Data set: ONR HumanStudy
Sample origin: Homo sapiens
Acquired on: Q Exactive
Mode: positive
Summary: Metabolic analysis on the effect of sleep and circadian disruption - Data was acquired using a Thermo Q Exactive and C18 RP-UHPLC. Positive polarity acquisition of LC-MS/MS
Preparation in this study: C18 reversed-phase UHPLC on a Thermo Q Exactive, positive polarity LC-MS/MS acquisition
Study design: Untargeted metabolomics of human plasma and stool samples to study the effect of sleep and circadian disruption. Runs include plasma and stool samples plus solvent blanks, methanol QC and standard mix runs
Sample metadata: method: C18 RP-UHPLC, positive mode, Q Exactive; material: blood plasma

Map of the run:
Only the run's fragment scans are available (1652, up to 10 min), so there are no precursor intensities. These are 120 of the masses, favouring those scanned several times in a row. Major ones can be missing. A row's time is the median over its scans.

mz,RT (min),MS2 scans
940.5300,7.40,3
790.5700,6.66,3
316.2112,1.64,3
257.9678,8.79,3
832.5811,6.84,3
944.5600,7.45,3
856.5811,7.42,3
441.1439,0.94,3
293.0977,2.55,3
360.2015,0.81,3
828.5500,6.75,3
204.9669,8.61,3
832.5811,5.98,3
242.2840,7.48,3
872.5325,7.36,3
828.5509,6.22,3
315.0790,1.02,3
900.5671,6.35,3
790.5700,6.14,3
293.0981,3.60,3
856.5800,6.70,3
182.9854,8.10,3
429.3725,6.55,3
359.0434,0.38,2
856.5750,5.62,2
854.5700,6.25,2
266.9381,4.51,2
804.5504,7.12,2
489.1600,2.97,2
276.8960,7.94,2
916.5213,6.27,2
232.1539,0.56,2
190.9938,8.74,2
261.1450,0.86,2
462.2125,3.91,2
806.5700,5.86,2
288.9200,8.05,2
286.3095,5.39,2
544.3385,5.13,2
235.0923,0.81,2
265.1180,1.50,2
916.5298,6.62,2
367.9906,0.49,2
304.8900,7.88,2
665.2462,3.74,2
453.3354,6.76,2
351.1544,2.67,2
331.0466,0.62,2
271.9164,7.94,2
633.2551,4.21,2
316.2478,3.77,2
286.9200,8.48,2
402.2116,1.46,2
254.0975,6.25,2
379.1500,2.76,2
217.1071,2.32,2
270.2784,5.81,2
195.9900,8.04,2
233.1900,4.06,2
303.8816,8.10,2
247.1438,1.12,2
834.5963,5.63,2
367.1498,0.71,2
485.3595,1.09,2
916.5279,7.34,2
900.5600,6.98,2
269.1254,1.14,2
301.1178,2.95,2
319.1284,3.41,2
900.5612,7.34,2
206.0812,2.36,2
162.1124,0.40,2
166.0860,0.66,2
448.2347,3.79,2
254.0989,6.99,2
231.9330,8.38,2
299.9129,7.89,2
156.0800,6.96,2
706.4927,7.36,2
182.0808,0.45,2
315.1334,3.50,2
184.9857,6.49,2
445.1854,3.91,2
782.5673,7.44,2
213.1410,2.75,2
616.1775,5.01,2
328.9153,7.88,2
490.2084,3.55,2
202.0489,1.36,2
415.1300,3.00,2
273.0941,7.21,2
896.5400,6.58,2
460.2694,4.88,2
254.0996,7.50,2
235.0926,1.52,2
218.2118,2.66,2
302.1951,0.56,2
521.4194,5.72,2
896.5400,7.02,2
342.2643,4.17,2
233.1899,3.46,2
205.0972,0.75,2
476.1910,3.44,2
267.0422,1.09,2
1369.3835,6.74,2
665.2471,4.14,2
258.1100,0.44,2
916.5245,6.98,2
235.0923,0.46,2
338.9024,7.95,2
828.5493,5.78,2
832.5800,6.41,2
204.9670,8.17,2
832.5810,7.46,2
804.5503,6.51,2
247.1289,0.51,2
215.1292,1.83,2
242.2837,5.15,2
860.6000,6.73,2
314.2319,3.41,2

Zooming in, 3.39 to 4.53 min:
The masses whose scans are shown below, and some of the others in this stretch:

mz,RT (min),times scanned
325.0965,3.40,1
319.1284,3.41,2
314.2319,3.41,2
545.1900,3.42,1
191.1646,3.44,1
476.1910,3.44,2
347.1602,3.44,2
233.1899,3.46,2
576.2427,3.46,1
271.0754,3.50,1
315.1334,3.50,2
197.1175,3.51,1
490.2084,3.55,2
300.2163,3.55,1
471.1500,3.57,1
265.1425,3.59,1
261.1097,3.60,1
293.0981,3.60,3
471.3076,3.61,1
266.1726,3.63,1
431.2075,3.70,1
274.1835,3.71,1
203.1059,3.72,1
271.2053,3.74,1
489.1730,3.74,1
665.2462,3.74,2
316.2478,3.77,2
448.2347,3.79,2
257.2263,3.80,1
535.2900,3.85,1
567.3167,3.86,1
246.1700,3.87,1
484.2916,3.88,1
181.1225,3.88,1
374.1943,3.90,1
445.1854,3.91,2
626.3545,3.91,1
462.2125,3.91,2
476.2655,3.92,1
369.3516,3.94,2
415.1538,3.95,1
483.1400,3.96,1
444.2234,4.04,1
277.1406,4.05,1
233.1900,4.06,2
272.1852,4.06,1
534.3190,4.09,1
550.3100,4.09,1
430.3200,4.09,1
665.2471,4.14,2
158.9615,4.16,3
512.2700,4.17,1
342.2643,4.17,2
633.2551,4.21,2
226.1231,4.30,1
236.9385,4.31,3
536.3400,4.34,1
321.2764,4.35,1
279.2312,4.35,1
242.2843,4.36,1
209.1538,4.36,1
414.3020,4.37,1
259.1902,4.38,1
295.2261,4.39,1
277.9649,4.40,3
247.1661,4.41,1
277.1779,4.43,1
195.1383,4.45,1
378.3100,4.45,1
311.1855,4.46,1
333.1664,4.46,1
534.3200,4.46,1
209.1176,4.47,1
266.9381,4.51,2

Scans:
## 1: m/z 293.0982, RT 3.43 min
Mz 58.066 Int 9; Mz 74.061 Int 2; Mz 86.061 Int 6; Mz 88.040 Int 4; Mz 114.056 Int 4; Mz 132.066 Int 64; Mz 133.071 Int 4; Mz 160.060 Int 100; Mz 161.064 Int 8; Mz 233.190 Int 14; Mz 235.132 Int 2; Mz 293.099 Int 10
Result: C10H16N2O8, seen as [M+H]+. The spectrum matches EDTA, O=C(O)CN(CCN(CC(=O)O)CC(=O)O)CC(=O)O (MSI level 2).
Assigned peaks:
293.099 C10H17N2O8+ precursor
160.060 C6H10NO4+ (piece *CCN(CC(=O)O)CC(=O)O)
132.066 C5H10NO3+
88.040 C3H6NO2+
86.061 C4H8NO+
74.061 C3H8NO+

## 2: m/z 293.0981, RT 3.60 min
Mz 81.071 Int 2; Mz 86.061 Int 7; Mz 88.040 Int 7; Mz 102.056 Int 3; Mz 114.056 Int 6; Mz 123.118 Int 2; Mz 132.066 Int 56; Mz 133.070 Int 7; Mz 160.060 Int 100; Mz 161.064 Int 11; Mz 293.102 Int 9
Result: [M+H]+ of EDTA (C10H16N2O8); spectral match. O=C(O)CN(CCN(CC(=O)O)CC(=O)O)CC(=O)O.
Assigned peaks:
160.060 C6H10NO4+ (piece *CCN(CC(=O)O)CC(=O)O)
132.066 C5H10NO3+
102.056 C4H8NO2+
88.040 C3H6NO2+
86.061 C4H8NO+

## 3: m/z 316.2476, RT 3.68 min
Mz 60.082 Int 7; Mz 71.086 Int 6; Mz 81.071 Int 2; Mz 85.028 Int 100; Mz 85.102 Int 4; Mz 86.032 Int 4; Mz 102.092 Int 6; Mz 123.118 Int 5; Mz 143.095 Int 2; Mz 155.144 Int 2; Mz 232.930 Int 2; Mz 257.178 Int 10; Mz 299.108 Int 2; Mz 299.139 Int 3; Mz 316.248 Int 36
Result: Lipid CAR 10:0 (C17H33NO4, [M+H]+), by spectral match.
Assigned peaks:
316.248 C17H34NO4+ precursor
85.102 C6H13+
85.028 C4H5O2+
81.071 C6H9+
71.086 C5H11+
60.082 C3H10N+

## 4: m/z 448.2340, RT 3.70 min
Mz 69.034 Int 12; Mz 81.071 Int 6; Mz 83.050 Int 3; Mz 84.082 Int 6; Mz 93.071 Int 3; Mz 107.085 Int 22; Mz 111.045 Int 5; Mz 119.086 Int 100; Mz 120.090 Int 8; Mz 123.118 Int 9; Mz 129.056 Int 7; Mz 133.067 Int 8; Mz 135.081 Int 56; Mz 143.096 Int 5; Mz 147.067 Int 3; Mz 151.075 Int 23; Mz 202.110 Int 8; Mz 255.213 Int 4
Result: Ion C24H34NO7+, likely [M+NH4]+ of C24H30O7; structure open.
Assigned peaks:
151.075 C9H11O2+
135.081 C9H11O+
119.086 C9H11+
111.045 C6H7O2+
107.085 C8H11+
81.071 C6H9+
69.034 C4H5O+

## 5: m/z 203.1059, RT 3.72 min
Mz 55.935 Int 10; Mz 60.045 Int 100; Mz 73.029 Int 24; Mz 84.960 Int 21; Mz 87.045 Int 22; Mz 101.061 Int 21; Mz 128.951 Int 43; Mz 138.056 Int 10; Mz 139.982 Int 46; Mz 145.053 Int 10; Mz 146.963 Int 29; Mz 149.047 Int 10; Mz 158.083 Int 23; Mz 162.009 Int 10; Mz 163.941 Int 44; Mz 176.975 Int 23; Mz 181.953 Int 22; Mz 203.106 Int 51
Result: Neutral losses: CH3NO to 158.083. Low-mass fragments fit 87.045 C4H7O2+, 73.029 C3H5O2+. Formula: undetermined. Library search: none.

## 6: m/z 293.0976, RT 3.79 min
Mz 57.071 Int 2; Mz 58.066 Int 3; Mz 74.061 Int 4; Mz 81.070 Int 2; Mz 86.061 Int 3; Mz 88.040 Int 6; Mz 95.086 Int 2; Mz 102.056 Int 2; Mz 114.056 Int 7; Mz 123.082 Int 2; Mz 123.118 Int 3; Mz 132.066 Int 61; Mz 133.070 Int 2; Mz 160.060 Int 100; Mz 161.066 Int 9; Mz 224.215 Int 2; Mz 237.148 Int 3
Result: Neutral formula C10H16N2O8 ([M+H]+); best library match EDTA, SMILES O=C(O)CN(CCN(CC(=O)O)CC(=O)O)CC(=O)O.
Assigned peaks:
160.060 C6H10NO4+ (piece *CCN(CC(=O)O)CC(=O)O)
132.066 C5H10NO3+
86.061 C4H8NO+
74.061 C3H8NO+

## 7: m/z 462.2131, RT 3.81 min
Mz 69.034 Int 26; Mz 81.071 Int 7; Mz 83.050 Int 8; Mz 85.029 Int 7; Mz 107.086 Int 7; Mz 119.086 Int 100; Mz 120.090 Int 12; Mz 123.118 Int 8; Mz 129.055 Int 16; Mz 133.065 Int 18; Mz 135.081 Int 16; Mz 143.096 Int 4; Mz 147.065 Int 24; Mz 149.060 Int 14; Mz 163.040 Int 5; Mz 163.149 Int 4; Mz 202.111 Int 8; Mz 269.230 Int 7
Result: Ion C24H32NO8+, likely [M+NH4]+ of C24H28O8; structure open.
Assigned peaks:
149.060 C9H9O2+
147.065 C6H11O4+
135.081 C9H11O+
133.065 C9H9O+
129.055 C6H9O3+
119.086 C9H11+
107.086 C8H11+
85.029 C4H5O2+
83.050 C5H7O+
81.071 C6H9+
69.034 C4H5O+

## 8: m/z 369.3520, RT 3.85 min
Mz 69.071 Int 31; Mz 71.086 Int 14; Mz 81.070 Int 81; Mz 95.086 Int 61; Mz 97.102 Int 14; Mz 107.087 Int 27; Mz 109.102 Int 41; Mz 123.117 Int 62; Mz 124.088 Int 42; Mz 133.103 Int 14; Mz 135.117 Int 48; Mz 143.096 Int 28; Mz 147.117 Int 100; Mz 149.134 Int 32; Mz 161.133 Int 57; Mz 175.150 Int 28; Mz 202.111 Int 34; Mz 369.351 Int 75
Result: Ion formula C27H45+; adduct and structure open.
Assigned peaks:
369.351 C27H45+ precursor
161.133 C12H17+
147.117 C11H15+
135.117 C10H15+
123.117 C9H15+
97.102 C7H13+
95.086 C7H11+
81.070 C6H9+
71.086 C5H11+
69.071 C5H9+

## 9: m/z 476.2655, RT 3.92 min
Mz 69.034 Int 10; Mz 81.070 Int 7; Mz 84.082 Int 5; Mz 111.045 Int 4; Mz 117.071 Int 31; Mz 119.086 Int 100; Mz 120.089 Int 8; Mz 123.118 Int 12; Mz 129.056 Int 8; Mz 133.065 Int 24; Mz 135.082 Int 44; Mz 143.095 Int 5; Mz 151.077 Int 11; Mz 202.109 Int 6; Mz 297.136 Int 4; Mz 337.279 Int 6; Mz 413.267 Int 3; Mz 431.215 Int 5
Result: Low-mass fragments fit 119.086 C9H11+, 81.070 C6H9+, 69.034 C4H5O+. Formula: undetermined. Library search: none.

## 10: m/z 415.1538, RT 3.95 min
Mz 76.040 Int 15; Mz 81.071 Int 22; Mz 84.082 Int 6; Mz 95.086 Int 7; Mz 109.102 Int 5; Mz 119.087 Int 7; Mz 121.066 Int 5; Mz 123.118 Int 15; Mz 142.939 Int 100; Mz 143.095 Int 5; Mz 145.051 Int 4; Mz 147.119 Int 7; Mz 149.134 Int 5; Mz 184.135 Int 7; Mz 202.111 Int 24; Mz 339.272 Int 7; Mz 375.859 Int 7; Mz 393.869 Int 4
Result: Low-mass fragments fit 95.086 C7H11+, 84.082 C5H10N+, 81.071 C6H9+, 76.040 C2H6NO2+. Formula: undetermined. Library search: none.

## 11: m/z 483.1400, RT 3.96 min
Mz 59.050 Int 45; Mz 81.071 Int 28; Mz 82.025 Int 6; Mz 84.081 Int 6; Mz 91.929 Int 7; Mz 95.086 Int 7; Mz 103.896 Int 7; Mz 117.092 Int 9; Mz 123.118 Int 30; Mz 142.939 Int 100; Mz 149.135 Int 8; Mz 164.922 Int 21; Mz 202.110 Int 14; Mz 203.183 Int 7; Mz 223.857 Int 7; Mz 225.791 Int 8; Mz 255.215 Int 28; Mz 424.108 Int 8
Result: Elutes with scan 7, and together they fit one molecule, C24H28O8, as [M+NH4]+ there and [M+K]+ here. From this scan alone: Low-mass fragments fit 95.086 C7H11+, 84.081 C5H10N+, 81.071 C6H9+, 59.050 C3H7O+. Formula: undetermined. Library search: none.

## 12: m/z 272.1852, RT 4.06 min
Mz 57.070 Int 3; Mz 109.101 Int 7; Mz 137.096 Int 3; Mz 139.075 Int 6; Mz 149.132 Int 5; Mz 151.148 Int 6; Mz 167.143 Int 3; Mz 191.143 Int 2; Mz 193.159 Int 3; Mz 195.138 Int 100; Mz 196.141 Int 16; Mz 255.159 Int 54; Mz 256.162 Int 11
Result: Ion C14H26NO4+, likely [M+NH4]+ of C14H22O4; structure open.
Chance of each structure for C14H22O4 [M+NH4]+:
CCC1(C(C)C)OC(=O)C(=C(C)OC(C)=O)C1C, p=17%
CC(C)(C)CC(C)(C)C1=CC(=O)OC1CC(=O)O, p=6%
CCC1(CC)OC(=O)C(=C(C)OC(C)=O)C1(C)C, p=5%
none of these, p=72%
Assigned peaks:
255.159 C14H23O4+ loss of NH3
195.138 C12H19O2+ loss of C2H7NO2
151.148 C11H19+
149.132 C11H17+
139.075 C8H11O2+
109.101 C8H13+

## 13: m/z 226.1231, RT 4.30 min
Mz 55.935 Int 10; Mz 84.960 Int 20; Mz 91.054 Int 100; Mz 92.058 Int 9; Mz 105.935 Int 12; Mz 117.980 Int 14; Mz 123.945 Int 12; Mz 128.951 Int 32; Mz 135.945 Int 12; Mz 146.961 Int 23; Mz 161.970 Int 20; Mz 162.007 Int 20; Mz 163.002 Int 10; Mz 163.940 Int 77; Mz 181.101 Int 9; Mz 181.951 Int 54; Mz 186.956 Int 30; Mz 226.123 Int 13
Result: Ion formula probably C15H16NO+. Some main peaks are unassigned, so the spectrum may be mixed.

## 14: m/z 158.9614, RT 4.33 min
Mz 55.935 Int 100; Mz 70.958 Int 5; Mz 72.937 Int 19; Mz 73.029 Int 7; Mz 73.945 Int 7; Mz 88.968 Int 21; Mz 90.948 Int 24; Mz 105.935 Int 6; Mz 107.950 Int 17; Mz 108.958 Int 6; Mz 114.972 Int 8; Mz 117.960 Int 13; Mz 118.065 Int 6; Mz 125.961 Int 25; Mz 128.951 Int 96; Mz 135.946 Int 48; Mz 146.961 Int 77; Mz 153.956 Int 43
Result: Reads as salt cluster ion.

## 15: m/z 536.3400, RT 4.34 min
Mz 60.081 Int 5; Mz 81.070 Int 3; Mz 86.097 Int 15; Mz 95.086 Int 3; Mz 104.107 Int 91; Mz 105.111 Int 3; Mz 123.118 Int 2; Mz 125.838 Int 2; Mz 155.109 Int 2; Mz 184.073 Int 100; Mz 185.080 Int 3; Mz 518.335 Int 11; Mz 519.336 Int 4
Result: Low-mass fragments fit 104.107 C5H14NO+, 86.097 C5H12N+, 60.081 C3H10N+. Formula candidates: C30H50NO5S+ 0.28; C24H51NNaO10+ 0.27. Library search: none.

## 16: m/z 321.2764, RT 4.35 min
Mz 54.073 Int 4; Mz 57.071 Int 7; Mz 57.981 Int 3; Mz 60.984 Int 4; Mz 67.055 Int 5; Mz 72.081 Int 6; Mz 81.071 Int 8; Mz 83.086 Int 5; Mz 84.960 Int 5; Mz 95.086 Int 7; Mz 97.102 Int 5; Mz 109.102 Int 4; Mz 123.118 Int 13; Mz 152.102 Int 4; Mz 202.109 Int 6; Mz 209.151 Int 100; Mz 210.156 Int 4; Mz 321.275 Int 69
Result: Low-mass fragments fit 97.102 C7H13+, 95.086 C7H11+, 81.071 C6H9+, 72.081 C4H10N+, 57.071 C4H9+. Formula: undetermined. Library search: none.

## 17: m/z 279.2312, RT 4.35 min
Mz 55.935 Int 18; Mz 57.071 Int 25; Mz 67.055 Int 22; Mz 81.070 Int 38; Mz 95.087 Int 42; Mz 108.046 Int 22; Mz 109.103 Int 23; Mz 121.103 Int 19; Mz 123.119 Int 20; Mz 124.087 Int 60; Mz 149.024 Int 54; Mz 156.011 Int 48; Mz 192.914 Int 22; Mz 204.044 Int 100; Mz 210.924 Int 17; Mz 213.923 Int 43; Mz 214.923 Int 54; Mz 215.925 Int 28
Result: Ion formula C18H31O2+; adduct and structure open. Some main peaks are unassigned, so the spectrum may be mixed.

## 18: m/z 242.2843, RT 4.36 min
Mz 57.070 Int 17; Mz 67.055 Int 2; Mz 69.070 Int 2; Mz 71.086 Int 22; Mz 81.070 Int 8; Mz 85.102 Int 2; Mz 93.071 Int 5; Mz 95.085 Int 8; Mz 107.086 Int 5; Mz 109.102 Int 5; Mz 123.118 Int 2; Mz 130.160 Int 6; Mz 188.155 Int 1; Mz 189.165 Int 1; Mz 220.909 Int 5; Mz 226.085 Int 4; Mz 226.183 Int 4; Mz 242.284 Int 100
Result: Ion formula C16H36N+; adduct and structure open.

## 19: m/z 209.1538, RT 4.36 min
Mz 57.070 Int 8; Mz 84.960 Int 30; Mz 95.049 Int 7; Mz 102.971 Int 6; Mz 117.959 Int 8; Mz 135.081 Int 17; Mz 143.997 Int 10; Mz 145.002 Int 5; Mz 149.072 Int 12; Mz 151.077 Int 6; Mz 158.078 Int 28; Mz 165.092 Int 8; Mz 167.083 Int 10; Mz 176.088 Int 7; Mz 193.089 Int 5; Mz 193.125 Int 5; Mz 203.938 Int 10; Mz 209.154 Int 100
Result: Ion formula probably C13H21O2+.

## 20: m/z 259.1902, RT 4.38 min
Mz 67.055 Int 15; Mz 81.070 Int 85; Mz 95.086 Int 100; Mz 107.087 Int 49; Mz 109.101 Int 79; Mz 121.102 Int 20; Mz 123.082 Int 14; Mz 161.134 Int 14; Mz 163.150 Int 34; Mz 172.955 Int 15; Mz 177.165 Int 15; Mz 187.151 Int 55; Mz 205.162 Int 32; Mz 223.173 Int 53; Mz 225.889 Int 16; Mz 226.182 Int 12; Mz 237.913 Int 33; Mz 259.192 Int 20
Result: Ion formula probably C14H27O4+. The call may need more than this one scan.

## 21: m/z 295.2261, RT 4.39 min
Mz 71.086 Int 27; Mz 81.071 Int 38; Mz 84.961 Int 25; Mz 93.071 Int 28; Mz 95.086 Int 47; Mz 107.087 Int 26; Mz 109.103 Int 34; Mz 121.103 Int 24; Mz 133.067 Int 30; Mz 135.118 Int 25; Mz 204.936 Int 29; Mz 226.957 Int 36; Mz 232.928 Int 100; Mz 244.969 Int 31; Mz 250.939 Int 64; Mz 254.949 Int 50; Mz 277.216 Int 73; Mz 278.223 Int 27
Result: Neutral losses: H2O to 277.216. Low-mass fragments fit 95.086 C7H11+, 81.071 C6H9+, 71.086 C5H11+. Formula: undetermined. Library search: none.

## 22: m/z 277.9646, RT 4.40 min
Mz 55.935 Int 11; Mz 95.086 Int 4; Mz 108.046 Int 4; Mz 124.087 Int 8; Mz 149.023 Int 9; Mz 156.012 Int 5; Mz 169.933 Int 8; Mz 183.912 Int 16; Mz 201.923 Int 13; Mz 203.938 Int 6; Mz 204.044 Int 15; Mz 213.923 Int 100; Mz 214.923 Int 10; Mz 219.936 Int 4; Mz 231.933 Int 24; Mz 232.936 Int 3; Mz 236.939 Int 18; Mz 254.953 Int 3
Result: Reads as inorganic or metal-containing ion.

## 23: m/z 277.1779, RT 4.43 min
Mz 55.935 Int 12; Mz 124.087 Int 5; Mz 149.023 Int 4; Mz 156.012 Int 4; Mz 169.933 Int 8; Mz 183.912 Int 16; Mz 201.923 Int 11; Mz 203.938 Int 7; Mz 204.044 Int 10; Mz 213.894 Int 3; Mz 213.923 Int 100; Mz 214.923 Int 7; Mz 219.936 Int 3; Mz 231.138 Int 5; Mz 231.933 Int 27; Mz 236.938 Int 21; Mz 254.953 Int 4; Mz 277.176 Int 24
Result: Ion formula probably C17H25O3+. A better scan would help confirm this. Some main peaks are unassigned, so the spectrum may be mixed.

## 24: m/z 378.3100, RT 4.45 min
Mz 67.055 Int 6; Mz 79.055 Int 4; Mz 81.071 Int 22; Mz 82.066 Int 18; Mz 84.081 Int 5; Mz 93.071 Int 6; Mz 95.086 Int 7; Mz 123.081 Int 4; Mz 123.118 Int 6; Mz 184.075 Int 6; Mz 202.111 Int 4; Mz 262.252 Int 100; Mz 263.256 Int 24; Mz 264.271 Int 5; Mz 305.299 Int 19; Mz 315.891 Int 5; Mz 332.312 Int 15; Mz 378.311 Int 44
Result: Low-mass fragments fit 95.086 C7H11+, 93.071 C7H9+, 84.081 C5H10N+, 82.066 C5H8N+, 81.071 C6H9+, 67.055 C5H7+. Formula: undetermined. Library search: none.

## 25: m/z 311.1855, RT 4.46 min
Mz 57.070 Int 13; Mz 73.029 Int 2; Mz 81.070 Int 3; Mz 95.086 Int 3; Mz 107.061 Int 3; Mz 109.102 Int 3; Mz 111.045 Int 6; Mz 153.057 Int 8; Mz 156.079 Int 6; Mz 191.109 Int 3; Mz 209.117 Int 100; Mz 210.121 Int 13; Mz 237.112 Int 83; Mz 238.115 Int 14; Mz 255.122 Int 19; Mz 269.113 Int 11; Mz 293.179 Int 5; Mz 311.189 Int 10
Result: Ion C17H27O5+, likely [M+H]+ of C17H26O5; structure open.
Assigned peaks:
311.189 C17H27O5+ precursor
255.122 C13H19O5+ loss of C4H8
237.112 C13H17O4+ loss of C4H10O
209.117 C12H17O3+
57.070 C4H9+

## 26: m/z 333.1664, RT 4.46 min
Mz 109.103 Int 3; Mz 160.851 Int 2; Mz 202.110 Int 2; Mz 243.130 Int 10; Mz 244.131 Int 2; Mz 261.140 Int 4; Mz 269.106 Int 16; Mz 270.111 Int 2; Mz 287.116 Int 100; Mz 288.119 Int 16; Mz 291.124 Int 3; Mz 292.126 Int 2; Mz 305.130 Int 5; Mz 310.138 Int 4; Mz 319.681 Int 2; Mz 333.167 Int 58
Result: Comes out with scan 25, and the two masses fit one molecule, C17H26O5, as [M+H]+ there and [M+Na]+ here. That would make the ion C17H26NaO5+.

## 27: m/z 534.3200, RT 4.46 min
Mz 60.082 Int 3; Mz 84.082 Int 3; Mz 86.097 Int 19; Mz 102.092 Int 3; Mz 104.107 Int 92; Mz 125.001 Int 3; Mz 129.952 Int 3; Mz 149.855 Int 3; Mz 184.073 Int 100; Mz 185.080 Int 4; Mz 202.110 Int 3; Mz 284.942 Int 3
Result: Probably PC 18:2, C26H48NO8P, as [M+H]+.
Assigned peaks:
184.073 C5H15NO4P+
104.107 C5H14NO+
86.097 C5H12N+

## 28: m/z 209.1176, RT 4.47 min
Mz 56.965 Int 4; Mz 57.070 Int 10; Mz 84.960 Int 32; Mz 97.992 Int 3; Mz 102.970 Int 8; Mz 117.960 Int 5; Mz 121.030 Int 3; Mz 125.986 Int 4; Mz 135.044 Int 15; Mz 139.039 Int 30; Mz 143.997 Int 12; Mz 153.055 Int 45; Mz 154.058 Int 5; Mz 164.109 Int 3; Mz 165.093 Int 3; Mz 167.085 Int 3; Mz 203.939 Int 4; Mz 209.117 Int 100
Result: Ion formula probably C12H17O3+. May be an in-source fragment.
Assigned peaks:
209.117 C12H17O3+ precursor
153.055 C8H9O3+ loss of C4H8
139.039 C7H7O3+ loss of C5H10
135.044 C8H7O2+ loss of C4H10O
57.070 C4H9+

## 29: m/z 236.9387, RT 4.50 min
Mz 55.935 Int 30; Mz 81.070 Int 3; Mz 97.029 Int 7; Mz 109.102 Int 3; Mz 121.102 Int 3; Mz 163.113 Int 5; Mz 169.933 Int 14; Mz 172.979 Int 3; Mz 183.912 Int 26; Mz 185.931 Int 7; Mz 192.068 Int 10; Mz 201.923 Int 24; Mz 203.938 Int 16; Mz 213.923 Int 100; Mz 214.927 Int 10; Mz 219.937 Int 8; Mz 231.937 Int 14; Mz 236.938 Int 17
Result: Reads as inorganic or metal-containing ion.

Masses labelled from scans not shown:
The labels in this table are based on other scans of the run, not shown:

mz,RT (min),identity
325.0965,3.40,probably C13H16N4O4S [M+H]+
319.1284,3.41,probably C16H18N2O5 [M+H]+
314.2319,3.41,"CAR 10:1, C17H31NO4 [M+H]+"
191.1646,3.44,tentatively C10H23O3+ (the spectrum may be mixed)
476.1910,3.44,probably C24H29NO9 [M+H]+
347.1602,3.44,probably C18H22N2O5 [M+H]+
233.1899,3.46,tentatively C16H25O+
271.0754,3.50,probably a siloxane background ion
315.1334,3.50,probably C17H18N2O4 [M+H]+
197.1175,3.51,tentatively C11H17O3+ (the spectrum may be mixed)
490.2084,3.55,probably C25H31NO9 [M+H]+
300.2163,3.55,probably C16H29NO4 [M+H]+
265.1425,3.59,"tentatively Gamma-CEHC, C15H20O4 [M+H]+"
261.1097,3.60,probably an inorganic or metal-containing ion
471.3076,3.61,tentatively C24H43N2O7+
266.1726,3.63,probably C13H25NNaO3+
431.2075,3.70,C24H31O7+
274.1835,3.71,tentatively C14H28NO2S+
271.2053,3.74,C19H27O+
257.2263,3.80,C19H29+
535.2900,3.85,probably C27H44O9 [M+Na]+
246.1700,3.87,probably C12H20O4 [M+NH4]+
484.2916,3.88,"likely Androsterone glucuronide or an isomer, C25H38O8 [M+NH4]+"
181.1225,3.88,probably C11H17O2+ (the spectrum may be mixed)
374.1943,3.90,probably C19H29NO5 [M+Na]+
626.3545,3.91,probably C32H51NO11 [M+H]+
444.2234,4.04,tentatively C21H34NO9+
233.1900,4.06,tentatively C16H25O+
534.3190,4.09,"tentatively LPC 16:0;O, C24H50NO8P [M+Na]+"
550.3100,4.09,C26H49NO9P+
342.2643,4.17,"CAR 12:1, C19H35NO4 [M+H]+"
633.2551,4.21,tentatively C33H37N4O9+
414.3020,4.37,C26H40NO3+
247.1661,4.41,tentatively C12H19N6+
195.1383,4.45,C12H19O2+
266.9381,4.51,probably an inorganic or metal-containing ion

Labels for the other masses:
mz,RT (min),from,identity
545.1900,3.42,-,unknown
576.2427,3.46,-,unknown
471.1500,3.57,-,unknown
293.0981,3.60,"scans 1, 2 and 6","putatively EDTA, C10H16N2O8 [M+H]+, usually a lab contaminant"
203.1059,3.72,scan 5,unknown
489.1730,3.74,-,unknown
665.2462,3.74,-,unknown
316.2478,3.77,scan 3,"putatively CAR 10:0, C17H33NO4 [M+H]+"
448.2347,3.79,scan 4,probably C24H30O7 [M+NH4]+
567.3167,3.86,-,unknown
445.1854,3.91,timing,probably [M+H]+ of the molecule that gives 462.2125 (C24H28O8)
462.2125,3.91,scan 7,probably C24H28O8 [M+NH4]+
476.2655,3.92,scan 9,unknown
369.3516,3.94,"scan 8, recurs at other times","C27H45+ (perhaps background, or a peak's tail)"
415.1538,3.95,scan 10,unknown
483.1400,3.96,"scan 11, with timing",probably [M+K]+ of the molecule that gives 462.2125 (C24H28O8)
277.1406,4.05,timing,probably [M+Na]+ of the molecule that gives 272.1852 (C14H22O4)
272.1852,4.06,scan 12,probably C14H22O4 [M+NH4]+
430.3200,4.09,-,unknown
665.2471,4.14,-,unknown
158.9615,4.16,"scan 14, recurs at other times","probably a salt cluster ion (perhaps background, or a peak's tail)"
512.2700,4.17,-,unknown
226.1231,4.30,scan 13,tentatively C15H16NO+ (the spectrum may be mixed)
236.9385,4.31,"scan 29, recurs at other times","probably an inorganic or metal-containing ion (perhaps background, or a peak's tail)"
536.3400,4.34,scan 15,unknown
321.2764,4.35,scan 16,unknown
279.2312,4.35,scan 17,probably C18H31O2+ (the spectrum may be mixed)
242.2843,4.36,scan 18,probably C16H36N+
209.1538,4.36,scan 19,tentatively C13H21O2+
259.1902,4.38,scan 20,tentatively C14H27O4+
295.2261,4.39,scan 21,unknown
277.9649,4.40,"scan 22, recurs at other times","probably an inorganic or metal-containing ion (perhaps background, or a peak's tail)"
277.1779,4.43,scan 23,tentatively C17H25O3+ (the spectrum may be mixed)
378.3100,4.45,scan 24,unknown
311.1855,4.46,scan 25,probably C17H26O5 [M+H]+
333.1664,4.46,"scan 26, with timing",probably [M+Na]+ of the molecule that gives 311.1855 (C17H26O5)
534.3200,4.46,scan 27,"likely PC 18:2, C26H48NO8P [M+H]+"
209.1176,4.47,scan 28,tentatively C12H17O3+

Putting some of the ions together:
- At 3.91 min, 3 masses probably come from one molecule, C24H28O8: 462.2125 [M+NH4]+, 445.1854 [M+H]+ and 483.1400 [M+K]+.
- At 4.06 min, 2 masses probably come from one molecule, C14H22O4: 272.1852 [M+NH4]+ and 277.1406 [M+Na]+.
- At 4.46 min, 2 masses probably come from one molecule, C17H26O5: 311.1855 [M+H]+ and 333.1664 [M+Na]+.